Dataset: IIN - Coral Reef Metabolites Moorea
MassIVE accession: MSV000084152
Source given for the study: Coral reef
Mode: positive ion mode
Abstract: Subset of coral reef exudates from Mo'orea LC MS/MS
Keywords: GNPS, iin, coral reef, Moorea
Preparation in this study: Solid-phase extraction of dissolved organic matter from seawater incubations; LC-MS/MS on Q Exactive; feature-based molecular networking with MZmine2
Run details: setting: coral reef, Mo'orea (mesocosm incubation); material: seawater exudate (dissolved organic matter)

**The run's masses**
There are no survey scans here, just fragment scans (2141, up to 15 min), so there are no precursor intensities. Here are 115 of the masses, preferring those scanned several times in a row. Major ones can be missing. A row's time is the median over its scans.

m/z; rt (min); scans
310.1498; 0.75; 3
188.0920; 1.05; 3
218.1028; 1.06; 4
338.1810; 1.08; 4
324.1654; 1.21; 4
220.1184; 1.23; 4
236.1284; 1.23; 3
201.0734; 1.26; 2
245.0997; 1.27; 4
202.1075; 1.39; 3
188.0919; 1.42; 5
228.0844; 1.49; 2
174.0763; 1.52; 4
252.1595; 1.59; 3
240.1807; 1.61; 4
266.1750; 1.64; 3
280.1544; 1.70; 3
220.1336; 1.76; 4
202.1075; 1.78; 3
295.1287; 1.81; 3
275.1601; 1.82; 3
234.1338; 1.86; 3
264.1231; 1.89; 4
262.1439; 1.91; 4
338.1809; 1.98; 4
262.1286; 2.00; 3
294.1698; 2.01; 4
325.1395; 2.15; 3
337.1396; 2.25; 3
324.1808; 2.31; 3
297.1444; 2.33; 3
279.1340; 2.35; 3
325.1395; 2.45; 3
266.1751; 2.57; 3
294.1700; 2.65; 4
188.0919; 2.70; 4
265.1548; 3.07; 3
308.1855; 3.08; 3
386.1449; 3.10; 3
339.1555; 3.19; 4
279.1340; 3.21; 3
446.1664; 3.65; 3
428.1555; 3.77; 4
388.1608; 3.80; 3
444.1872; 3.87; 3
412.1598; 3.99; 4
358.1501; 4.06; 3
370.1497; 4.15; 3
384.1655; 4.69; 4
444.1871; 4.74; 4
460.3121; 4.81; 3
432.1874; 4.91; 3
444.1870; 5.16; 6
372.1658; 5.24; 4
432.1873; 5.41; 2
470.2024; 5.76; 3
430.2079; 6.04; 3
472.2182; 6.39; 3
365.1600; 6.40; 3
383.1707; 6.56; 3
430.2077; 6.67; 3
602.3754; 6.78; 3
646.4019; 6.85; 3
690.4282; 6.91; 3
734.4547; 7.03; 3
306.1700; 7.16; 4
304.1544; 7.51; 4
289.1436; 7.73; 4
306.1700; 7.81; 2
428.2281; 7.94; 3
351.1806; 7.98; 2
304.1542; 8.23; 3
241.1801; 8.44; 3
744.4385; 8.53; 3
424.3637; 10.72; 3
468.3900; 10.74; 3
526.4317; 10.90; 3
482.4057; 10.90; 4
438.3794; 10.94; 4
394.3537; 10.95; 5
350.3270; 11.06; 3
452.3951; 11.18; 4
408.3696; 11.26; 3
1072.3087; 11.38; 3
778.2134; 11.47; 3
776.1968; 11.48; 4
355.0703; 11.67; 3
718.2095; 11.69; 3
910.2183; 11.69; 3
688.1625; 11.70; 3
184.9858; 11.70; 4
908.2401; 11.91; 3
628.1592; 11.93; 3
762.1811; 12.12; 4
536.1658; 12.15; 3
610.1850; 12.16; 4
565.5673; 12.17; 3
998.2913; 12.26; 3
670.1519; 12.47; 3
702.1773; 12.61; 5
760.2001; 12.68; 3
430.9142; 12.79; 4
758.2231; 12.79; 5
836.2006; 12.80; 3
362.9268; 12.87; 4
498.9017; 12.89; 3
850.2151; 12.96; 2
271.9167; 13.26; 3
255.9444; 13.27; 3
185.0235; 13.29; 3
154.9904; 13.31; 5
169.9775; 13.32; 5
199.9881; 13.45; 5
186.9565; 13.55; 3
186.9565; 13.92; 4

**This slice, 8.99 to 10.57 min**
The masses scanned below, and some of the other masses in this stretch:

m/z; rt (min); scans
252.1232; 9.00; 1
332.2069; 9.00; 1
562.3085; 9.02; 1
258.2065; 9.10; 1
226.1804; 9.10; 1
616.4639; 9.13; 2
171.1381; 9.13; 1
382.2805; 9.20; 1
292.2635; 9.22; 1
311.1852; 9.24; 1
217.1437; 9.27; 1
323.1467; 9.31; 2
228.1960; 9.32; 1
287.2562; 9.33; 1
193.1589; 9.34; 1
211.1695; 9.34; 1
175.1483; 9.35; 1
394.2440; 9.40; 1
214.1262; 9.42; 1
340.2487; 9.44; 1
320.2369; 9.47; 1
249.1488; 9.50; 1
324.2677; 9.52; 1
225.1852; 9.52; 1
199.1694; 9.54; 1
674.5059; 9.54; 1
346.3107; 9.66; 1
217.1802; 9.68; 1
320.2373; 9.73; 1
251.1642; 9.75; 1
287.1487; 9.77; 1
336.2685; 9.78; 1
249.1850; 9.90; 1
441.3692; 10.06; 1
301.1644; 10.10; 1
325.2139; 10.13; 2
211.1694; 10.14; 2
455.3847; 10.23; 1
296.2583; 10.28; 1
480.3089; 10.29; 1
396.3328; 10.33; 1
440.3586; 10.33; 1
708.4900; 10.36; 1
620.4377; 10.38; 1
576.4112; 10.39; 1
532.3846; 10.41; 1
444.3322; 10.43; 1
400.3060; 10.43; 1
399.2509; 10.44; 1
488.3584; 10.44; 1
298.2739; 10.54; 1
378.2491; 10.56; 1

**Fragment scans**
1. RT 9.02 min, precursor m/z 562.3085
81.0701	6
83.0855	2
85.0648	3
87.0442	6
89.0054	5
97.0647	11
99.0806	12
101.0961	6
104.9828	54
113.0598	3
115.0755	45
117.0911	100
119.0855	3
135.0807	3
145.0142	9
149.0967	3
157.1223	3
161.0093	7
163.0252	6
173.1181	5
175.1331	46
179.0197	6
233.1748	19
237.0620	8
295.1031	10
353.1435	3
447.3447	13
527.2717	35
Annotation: Ion formula probably C24H52NO9S2+.
Peak formulas, by exact mass:
  527.2717 C24H47O8S2+
  237.0620 C9H17O3S2+
  233.1748 C12H25O4+
  175.1331 C9H19O3+
  173.1181 C9H17O3+
  163.0252 C6H11OS2+
  161.0093 C6H9OS2+
  117.0911 C6H13O2+
  115.0755 C6H11O2+
  101.0961 C6H13O+
  99.0806 C6H11O+
  97.0647 C6H9O+
  89.0054 C3H5OS+
  87.0442 C4H7O2+
  81.0701 C6H9+

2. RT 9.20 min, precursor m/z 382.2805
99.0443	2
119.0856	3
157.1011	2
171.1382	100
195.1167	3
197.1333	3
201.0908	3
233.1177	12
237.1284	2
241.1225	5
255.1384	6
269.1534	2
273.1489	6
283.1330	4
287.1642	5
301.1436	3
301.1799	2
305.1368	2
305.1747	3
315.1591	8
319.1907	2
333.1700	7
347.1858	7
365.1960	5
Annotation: Likely formula C18H36O7 ([M+NH4]+, ion C18H40NO7+). Likely class: Fatty Acyls.
Peak formulas, by exact mass:
  171.1382 C10H19O2+

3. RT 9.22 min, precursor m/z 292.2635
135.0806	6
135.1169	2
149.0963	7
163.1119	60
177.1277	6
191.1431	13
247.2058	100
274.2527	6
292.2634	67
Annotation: The ion is C19H34NO+. Likely class: Benzene and substituted derivatives.
Peak formulas, by exact mass:
  292.2634 C19H34NO+ precursor
  274.2527 C19H32N+
  247.2058 C17H27O+
  191.1431 C13H19O+
  177.1277 C12H17O+
  163.1119 C11H15O+
  149.0963 C10H13O+
  135.0806 C9H11O+

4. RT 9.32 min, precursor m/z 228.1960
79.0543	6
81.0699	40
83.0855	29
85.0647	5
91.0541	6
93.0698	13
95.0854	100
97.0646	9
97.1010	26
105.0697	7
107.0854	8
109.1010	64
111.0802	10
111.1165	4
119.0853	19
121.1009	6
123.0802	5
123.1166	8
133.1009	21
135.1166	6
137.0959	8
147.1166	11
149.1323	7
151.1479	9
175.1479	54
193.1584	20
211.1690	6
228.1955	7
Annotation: The ion is C13H26NO2+. Likely class: Fatty Acyls.
Peak formulas, by exact mass:
  228.1955 C13H26NO2+ precursor
  211.1690 C13H23O2+
  193.1584 C13H21O+
  175.1479 C13H19+
  151.1479 C11H19+
  149.1323 C11H17+
  147.1166 C11H15+
  135.1166 C10H15+
  133.1009 C10H13+
  123.1166 C9H15+
  123.0802 C8H11O+
  121.1009 C9H13+
  119.0853 C9H11+
  111.1165 C8H15+
  111.0802 C7H11O+
  109.1010 C8H13+
  107.0854 C8H11+
  105.0697 C8H9+
  97.1010 C7H13+
  97.0646 C6H9O+
  95.0854 C7H11+
  93.0698 C7H9+
  91.0541 C7H7+
  85.0647 C5H9O+
  83.0855 C6H11+
  81.0699 C6H9+
  79.0543 C6H7+

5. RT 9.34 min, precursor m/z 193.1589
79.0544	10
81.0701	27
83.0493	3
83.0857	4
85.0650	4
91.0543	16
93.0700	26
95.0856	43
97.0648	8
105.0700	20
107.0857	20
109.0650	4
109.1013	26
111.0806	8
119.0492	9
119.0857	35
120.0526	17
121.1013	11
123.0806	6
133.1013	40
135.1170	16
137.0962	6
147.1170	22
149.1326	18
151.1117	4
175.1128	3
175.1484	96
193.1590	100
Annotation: The ion is C13H21O+. Possibly formed in the source.
Peak formulas, by exact mass:
  193.1590 C13H21O+ precursor
  175.1484 C13H19+
  149.1326 C11H17+
  147.1170 C11H15+
  137.0962 C9H13O+
  135.1170 C10H15+
  133.1013 C10H13+
  123.0806 C8H11O+
  121.1013 C9H13+
  119.0857 C9H11+
  111.0806 C7H11O+
  109.1013 C8H13+
  107.0857 C8H11+
  105.0700 C8H9+
  97.0648 C6H9O+
  95.0856 C7H11+
  93.0700 C7H9+
  91.0543 C7H7+
  83.0857 C6H11+
  81.0701 C6H9+
  79.0544 C6H7+

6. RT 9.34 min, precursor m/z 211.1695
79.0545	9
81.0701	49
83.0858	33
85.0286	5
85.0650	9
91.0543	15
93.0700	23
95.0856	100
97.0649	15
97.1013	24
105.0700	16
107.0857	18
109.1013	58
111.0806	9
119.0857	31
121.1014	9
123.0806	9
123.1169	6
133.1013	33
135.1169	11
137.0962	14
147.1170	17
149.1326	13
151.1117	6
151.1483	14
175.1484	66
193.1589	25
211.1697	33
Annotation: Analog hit: 3-hydroxylauric acid | CCCCCCCCCC(O)CC(=O)O | [M+H-H2O]+ | delta +12.0000 | +C. That gives C13H23O2+. Treat the relationship as a lead only.
Peak formulas, by exact mass:
  211.1697 C13H23O2+ precursor
  193.1589 C13H21O+
  175.1484 C13H19+
  151.1483 C11H19+
  151.1117 C10H15O+
  149.1326 C11H17+
  147.1170 C11H15+
  137.0962 C9H13O+
  135.1169 C10H15+
  133.1013 C10H13+
  123.1169 C9H15+
  123.0806 C8H11O+
  121.1014 C9H13+
  111.0806 C7H11O+
  109.1013 C8H13+
  107.0857 C8H11+
  105.0700 C8H9+
  97.1013 C7H13+
  97.0649 C6H9O+
  95.0856 C7H11+
  93.0700 C7H9+
  91.0543 C7H7+
  85.0650 C5H9O+
  83.0858 C6H11+
  81.0701 C6H9+
  79.0545 C6H7+

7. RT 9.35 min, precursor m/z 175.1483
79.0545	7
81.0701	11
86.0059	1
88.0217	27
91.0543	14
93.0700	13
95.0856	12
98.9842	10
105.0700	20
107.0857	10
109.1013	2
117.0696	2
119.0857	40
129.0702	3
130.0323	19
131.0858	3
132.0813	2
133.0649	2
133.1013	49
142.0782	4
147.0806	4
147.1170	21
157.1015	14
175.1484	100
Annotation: The ion is C13H19+.
Peak formulas, by exact mass:
  175.1484 C13H19+ precursor
  147.1170 C11H15+
  133.1013 C10H13+
  131.0858 C10H11+
  119.0857 C9H11+
  109.1013 C8H13+
  107.0857 C8H11+
  105.0700 C8H9+
  95.0856 C7H11+
  93.0700 C7H9+
  91.0543 C7H7+
  81.0701 C6H9+
  79.0545 C6H7+
Chance of each structure for C13H20O [M+H-H2O]+:
  2,5,5-trimethyl-1,3,6,7-tetrahydronaphthalen-2-ol, CC1(O)CC=C2C(=CCCC2(C)C)C1, p=12%
  CC1=CC2=CC(O)CC(C)(C)C2CC1 (in silico), p=3%
  other, p=85%

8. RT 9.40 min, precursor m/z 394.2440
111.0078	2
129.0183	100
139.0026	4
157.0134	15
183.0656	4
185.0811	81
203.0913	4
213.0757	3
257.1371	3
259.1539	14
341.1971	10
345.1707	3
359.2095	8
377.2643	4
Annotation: Likely formula C18H32O8 ([M+NH4]+, ion C18H36NO8+). Likely class: Carboxylic acids and derivatives.
Peak formulas, by exact mass:
  341.1971 C18H29O6+
  259.1539 C13H23O5+
  185.0811 C9H13O4+
  183.0656 C9H11O4+
  157.0134 C6H5O5+
  129.0183 C5H5O4+

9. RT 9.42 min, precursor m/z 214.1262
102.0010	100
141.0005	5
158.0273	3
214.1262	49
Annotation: [M+H]+ of C11H19NOS: Octhilinone, CCCCCCCCn1sccc1=O.
Peak formulas, by exact mass:
  214.1262 C11H20NOS+ precursor
  102.0010 C3H4NOS+
Chance of each structure for C11H19NOS [M+H]+:
  Octhilinone, CCCCCCCCn1sccc1=O, p=97%
  other, p=3%

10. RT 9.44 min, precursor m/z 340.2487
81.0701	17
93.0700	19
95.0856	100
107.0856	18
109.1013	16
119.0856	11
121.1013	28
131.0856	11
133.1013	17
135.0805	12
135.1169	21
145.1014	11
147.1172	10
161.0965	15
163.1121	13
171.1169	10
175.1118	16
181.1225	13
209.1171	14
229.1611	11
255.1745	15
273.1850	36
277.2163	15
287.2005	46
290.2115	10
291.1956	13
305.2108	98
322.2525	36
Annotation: Likely formula C19H30O4 ([M+NH4]+, ion C19H34NO4+).
Peak formulas, by exact mass:
  305.2108 C19H29O3+
  291.1956 C18H27O3+
  290.2115 C18H28NO2+
  287.2005 C19H27O2+
  277.2163 C18H29O2+
  273.1850 C18H25O2+
  255.1745 C18H23O+
  209.1171 C12H17O3+
  181.1225 C11H17O2+
  175.1118 C12H15O+
  171.1169 C13H15+
  163.1121 C11H15O+
  161.0965 C11H13O+
  147.1172 C11H15+
  145.1014 C11H13+
  135.1169 C10H15+
  135.0805 C9H11O+
  133.1013 C10H13+
  131.0856 C10H11+
  121.1013 C9H13+
  119.0856 C9H11+
  109.1013 C8H13+
  107.0856 C8H11+
  95.0856 C7H11+
  93.0700 C7H9+
  81.0701 C6H9+

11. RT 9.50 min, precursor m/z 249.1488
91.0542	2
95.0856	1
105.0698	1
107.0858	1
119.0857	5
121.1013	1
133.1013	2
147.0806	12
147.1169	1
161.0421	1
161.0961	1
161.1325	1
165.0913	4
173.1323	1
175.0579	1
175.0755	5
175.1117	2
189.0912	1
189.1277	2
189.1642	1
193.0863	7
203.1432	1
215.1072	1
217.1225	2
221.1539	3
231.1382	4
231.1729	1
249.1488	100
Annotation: The ion is C15H21O3+.
Peak formulas, by exact mass:
  249.1488 C15H21O3+ precursor
  231.1382 C15H19O2+
  221.1539 C14H21O2+
  217.1225 C14H17O2+
  215.1072 C14H15O2+
  203.1432 C14H19O+
  193.0863 C11H13O3+
  189.1277 C13H17O+
  189.0912 C12H13O2+
  175.1117 C12H15O+
  175.0755 C11H11O2+
  173.1323 C13H17+
  165.0913 C10H13O2+
  161.1325 C12H17+
  161.0961 C11H13O+
  147.1169 C11H15+
  147.0806 C10H11O+
  133.1013 C10H13+
  121.1013 C9H13+
  119.0857 C9H11+
  107.0858 C8H11+
  105.0698 C8H9+
  95.0856 C7H11+
  91.0542 C7H7+

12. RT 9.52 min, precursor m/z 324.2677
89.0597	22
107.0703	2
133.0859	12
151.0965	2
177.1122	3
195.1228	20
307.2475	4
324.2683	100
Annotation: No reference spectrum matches. No confident formula. By mass alone: 107.0703 C4H11O3+, 89.0597 C4H9O2+. Commonly read as 89.0597 (polyethylene glycol unit), though other structures fit.

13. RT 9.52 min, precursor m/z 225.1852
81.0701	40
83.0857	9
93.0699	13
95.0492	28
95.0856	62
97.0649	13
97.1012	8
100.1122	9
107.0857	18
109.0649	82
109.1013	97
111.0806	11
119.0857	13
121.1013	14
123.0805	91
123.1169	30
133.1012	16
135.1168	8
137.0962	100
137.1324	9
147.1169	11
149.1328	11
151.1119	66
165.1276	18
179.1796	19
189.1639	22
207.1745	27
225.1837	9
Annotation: The ion is C14H25O2+.
Peak formulas, by exact mass:
  225.1837 C14H25O2+ precursor
  207.1745 C14H23O+
  189.1639 C14H21+
  179.1796 C13H23+
  165.1276 C11H17O+
  151.1119 C10H15O+
  149.1328 C11H17+
  147.1169 C11H15+
  137.1324 C10H17+
  137.0962 C9H13O+
  135.1168 C10H15+
  123.1169 C9H15+
  123.0805 C8H11O+
  121.1013 C9H13+
  119.0857 C9H11+
  111.0806 C7H11O+
  109.1013 C8H13+
  109.0649 C7H9O+
  107.0857 C8H11+
  97.1012 C7H13+
  97.0649 C6H9O+
  95.0856 C7H11+
  95.0492 C6H7O+
  93.0699 C7H9+
  83.0857 C6H11+
  81.0701 C6H9+

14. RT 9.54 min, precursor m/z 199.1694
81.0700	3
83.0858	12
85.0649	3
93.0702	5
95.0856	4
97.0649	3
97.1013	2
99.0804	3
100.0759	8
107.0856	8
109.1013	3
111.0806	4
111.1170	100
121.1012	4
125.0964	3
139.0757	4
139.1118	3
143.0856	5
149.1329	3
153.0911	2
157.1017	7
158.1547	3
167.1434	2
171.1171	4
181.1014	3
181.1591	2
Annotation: The ion is C12H23O2+.
Peak formulas, by exact mass:
  121.1012 C9H13+
  111.1170 C8H15+
  107.0856 C8H11+
  93.0702 C7H9+
  83.0858 C6H11+

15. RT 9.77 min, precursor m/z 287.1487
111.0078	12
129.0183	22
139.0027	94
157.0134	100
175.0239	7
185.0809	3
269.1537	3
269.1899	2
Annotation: Likely formula C14H22O6 ([M+H]+, ion C14H23O6+). Likely class: Carboxylic acids and derivatives.
Peak formulas, by exact mass:
  175.0239 C6H7O6+
  157.0134 C6H5O5+
  129.0183 C5H5O4+
  111.0078 C5H3O3+

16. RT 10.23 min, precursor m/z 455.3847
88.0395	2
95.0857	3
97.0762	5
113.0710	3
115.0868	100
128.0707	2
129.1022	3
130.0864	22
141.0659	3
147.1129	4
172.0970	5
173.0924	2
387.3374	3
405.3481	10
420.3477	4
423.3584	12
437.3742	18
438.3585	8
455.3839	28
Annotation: Likely formula C26H50N2O4 ([M+H]+, ion C26H51N2O4+). Likely class: Carboxylic acids and derivatives.
Peak formulas, by exact mass:
  455.3839 C26H51N2O4+ precursor
  438.3585 C26H48NO4+
  437.3742 C26H49N2O3+
  423.3584 C25H47N2O3+
  405.3481 C25H45N2O2+
  172.0970 C8H14NO3+
  130.0864 C6H12NO2+
  115.0868 C5H11N2O+
  97.0762 C5H9N2+

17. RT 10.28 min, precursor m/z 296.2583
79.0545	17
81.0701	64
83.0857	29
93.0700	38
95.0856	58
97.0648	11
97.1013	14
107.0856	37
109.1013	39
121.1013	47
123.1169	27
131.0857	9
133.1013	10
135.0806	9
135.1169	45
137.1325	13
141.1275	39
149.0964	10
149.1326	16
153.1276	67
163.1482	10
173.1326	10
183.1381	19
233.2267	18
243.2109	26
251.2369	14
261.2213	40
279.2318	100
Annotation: The ion is C18H34NO2+.
Peak formulas, by exact mass:
  279.2318 C18H31O2+
  261.2213 C18H29O+
  251.2369 C17H31O+
  243.2109 C18H27+
  233.2267 C17H29+
  183.1381 C11H19O2+
  163.1482 C12H19+
  153.1276 C10H17O+
  149.1326 C11H17+
  149.0964 C10H13O+
  141.1275 C9H17O+
  137.1325 C10H17+
  135.1169 C10H15+
  135.0806 C9H11O+
  133.1013 C10H13+
  131.0857 C10H11+
  123.1169 C9H15+
  121.1013 C9H13+
  109.1013 C8H13+
  107.0856 C8H11+
  97.1013 C7H13+
  97.0648 C6H9O+
  95.0856 C7H11+
  93.0700 C7H9+
  83.0857 C6H11+
  81.0701 C6H9+
  79.0545 C6H7+

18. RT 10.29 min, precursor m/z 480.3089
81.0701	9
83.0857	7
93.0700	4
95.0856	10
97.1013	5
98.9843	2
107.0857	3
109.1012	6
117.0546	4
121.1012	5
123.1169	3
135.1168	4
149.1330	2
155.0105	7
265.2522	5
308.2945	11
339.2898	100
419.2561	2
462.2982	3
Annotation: Lipid: LPE 18:1 (C23H46NO7P, [M+H]+). The chain is known only by its carbons and double bonds.
Peak formulas, by exact mass:
  339.2898 C21H39O3+
  308.2945 C20H38NO+
  265.2522 C18H33O+
  155.0105 C3H8O5P+
  121.1012 C9H13+
  109.1012 C8H13+
  97.1013 C7H13+
  95.0856 C7H11+
  93.0700 C7H9+
  83.0857 C6H11+
  81.0701 C6H9+

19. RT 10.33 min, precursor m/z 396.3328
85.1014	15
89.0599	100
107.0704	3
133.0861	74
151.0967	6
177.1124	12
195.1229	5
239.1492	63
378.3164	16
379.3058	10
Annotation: Likely formula C20H42O6 ([M+NH4]+, ion C20H46NO6+).
Peak formulas, by exact mass:
  379.3058 C20H43O6+
  239.1492 C10H23O6+
  195.1229 C8H19O5+
  177.1124 C8H17O4+
  151.0967 C6H15O4+
  133.0861 C6H13O3+
  89.0599 C4H9O2+
  85.1014 C6H13+
Chance of each structure for C20H42O6 [M+NH4]+:
  2-[2-[2-[2-(2-decoxyethoxy)ethoxy]ethoxy]ethoxy]ethanol, CCCCCCCCCCOCCOCCOCCOCCOCCO, p=52%
  CCCCC(C)CCCCOCCOCCOCCOCCOCCO, p=6%
  CCCCCCC(C)CCOCCOCCOCCOCCOCCO, p=5%
  CC(C)CCCCCCCOCCOCCOCCOCCOCCO, p=4%
  CCCCCC(C)CCCOCCOCCOCCOCCOCCO, p=4%
  other, p=29%

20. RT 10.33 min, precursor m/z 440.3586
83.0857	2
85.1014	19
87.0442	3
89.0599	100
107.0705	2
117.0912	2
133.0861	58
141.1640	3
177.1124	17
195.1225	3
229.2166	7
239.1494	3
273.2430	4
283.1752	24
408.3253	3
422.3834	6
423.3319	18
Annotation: Likely formula C22H46O7 ([M+NH4]+, ion C22H50NO7+). Likely class: Organooxygen compounds.
Peak formulas, by exact mass:
  423.3319 C22H47O7+
  283.1752 C12H27O7+
  229.2166 C14H29O2+
  177.1124 C8H17O4+
  133.0861 C6H13O3+
  89.0599 C4H9O2+
  85.1014 C6H13+
Chance of each structure for C22H46O7 [M+NH4]+:
  CCCCCCCCCCOCCOCCOCCOCCOCCOCCO, p=45%
  CC(C)CCCCCCCOCCOCCOCCOCCOCCOCCO, p=6%
  other, p=49%

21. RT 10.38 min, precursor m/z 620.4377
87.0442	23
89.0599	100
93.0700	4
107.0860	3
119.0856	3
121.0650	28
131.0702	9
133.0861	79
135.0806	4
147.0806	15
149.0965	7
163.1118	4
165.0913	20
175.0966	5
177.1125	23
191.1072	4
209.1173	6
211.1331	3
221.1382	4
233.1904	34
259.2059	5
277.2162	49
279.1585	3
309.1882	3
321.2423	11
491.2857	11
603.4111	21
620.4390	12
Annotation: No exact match. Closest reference: Nonoxynol-9, CCCCCCCCCc1ccc(OCCOCCOCCOCCOCCOCCOCCOCCOCCO)cc1 ([M+NH4]+ 634.4525), shifted by -14.0157 (-CH2). Ion C32H62NO10+, neutral C32H58O10. Probably one CH2 fewer (demethylated form or lower homolog); the site is not known. The link is tentative.
Peak formulas, by exact mass:
  620.4390 C32H62NO10+ precursor
  603.4111 C32H59O10+
  491.2857 C24H43O10+
  321.2423 C20H33O3+
  277.2162 C18H29O2+
  259.2059 C18H27O+
  233.1904 C16H25O+
  221.1382 C10H21O5+
  211.1331 C12H19O3+
  209.1173 C12H17O3+
  191.1072 C12H15O2+
  177.1125 C8H17O4+
  175.0966 C8H15O4+
  165.0913 C10H13O2+
  163.1118 C11H15O+
  149.0965 C10H13O+
  147.0806 C10H11O+
  135.0806 C9H11O+
  133.0861 C6H13O3+
  131.0702 C6H11O3+
  121.0650 C8H9O+
  119.0856 C9H11+
  93.0700 C7H9+
  89.0599 C4H9O2+
  87.0442 C4H7O2+

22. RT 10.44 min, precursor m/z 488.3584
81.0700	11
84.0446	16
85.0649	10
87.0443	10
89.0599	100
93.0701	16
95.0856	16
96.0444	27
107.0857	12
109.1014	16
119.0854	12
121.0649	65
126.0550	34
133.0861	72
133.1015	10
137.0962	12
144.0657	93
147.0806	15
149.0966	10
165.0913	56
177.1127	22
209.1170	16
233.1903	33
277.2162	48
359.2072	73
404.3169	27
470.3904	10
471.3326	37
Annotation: The ion is C26H50NO7+.
Peak formulas, by exact mass:
  471.3326 C26H47O7+
  404.3169 C25H42NO3+
  359.2072 C18H31O7+
  233.1903 C16H25O+
  209.1170 C12H17O3+
  165.0913 C10H13O2+
  149.0966 C10H13O+
  147.0806 C10H11O+
  144.0657 C6H10NO3+
  137.0962 C9H13O+
  133.1015 C10H13+
  126.0550 C6H8NO2+
  121.0649 C8H9O+
  119.0854 C9H11+
  109.1014 C8H13+
  107.0857 C8H11+
  96.0444 C5H6NO+
  95.0856 C7H11+
  93.0701 C7H9+
  87.0443 C4H7O2+
  85.0649 C5H9O+
  84.0446 C4H6NO+
  81.0700 C6H9+

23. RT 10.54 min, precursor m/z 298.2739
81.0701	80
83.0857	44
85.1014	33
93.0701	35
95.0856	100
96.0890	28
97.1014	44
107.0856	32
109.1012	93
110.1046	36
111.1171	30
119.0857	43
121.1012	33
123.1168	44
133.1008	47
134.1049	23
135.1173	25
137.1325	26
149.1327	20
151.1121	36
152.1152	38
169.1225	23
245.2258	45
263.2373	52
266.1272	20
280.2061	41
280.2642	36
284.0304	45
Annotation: The ion is C18H36NO2+.
Peak formulas, by exact mass:
  280.2642 C18H34NO+
  263.2373 C18H31O+
  245.2258 C18H29+
  169.1225 C10H17O2+
  151.1121 C10H15O+
  149.1327 C11H17+
  137.1325 C10H17+
  135.1173 C10H15+
  133.1008 C10H13+
  123.1168 C9H15+
  121.1012 C9H13+
  119.0857 C9H11+
  111.1171 C8H15+
  109.1012 C8H13+
  107.0856 C8H11+
  97.1014 C7H13+
  95.0856 C7H11+
  93.0701 C7H9+
  85.1014 C6H13+
  83.0857 C6H11+
  81.0701 C6H9+

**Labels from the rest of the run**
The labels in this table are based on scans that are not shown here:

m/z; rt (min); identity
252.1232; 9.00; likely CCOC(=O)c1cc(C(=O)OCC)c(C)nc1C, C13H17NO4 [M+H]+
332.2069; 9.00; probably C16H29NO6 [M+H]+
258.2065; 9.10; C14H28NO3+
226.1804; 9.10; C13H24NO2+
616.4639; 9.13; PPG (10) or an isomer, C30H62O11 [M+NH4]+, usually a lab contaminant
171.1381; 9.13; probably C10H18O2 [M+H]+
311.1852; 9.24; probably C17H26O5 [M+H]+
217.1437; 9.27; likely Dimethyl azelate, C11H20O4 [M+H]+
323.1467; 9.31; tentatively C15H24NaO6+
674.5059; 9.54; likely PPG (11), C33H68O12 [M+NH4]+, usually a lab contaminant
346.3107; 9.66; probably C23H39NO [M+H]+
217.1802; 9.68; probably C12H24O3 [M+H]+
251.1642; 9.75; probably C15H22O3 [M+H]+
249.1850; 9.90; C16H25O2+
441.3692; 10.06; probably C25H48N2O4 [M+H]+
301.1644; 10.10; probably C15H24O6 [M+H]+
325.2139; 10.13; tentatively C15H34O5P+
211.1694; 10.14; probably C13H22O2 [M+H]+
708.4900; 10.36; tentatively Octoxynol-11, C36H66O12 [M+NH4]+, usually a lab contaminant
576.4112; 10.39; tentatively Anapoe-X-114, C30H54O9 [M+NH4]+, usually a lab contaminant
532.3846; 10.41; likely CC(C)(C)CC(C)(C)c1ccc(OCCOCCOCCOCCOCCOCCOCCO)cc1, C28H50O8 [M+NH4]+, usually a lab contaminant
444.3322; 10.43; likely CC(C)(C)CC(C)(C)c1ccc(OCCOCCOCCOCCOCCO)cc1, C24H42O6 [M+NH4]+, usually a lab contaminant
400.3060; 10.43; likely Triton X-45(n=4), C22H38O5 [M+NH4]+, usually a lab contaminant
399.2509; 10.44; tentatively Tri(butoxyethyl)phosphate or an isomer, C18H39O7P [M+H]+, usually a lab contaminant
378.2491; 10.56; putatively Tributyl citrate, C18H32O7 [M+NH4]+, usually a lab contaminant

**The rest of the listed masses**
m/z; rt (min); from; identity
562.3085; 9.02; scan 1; tentatively C24H52NO9S2+
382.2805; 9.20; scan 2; probably C18H36O7 [M+NH4]+
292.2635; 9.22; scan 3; C19H34NO+
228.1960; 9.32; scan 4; C13H26NO2+
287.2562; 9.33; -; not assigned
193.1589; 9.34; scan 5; C13H21O+
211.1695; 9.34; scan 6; C13H23O2+
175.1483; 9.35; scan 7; C13H19+
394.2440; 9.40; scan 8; probably C18H32O8 [M+NH4]+
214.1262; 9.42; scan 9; Octhilinone, C11H19NOS [M+H]+, usually a lab contaminant
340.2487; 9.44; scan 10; probably C19H30O4 [M+NH4]+
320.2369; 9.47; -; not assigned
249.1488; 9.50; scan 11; C15H21O3+
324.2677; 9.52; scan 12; not assigned
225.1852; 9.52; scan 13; C14H25O2+
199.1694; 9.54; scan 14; C12H23O2+
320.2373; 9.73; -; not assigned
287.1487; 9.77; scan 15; probably C14H22O6 [M+H]+
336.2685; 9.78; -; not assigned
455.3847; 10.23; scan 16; probably C26H50N2O4 [M+H]+
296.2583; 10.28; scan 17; C18H34NO2+
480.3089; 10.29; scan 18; LPE 18:1, C23H46NO7P [M+H]+
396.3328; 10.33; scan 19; probably C20H42O6 [M+NH4]+
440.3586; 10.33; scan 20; probably C22H46O7 [M+NH4]+
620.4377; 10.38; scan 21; probably C32H58O10 [M+NH4]+, in a PEG-type series, so probably a contaminant
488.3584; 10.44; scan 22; C26H50NO7+, in a PEG-type series, so probably a contaminant
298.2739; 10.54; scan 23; C18H36NO2+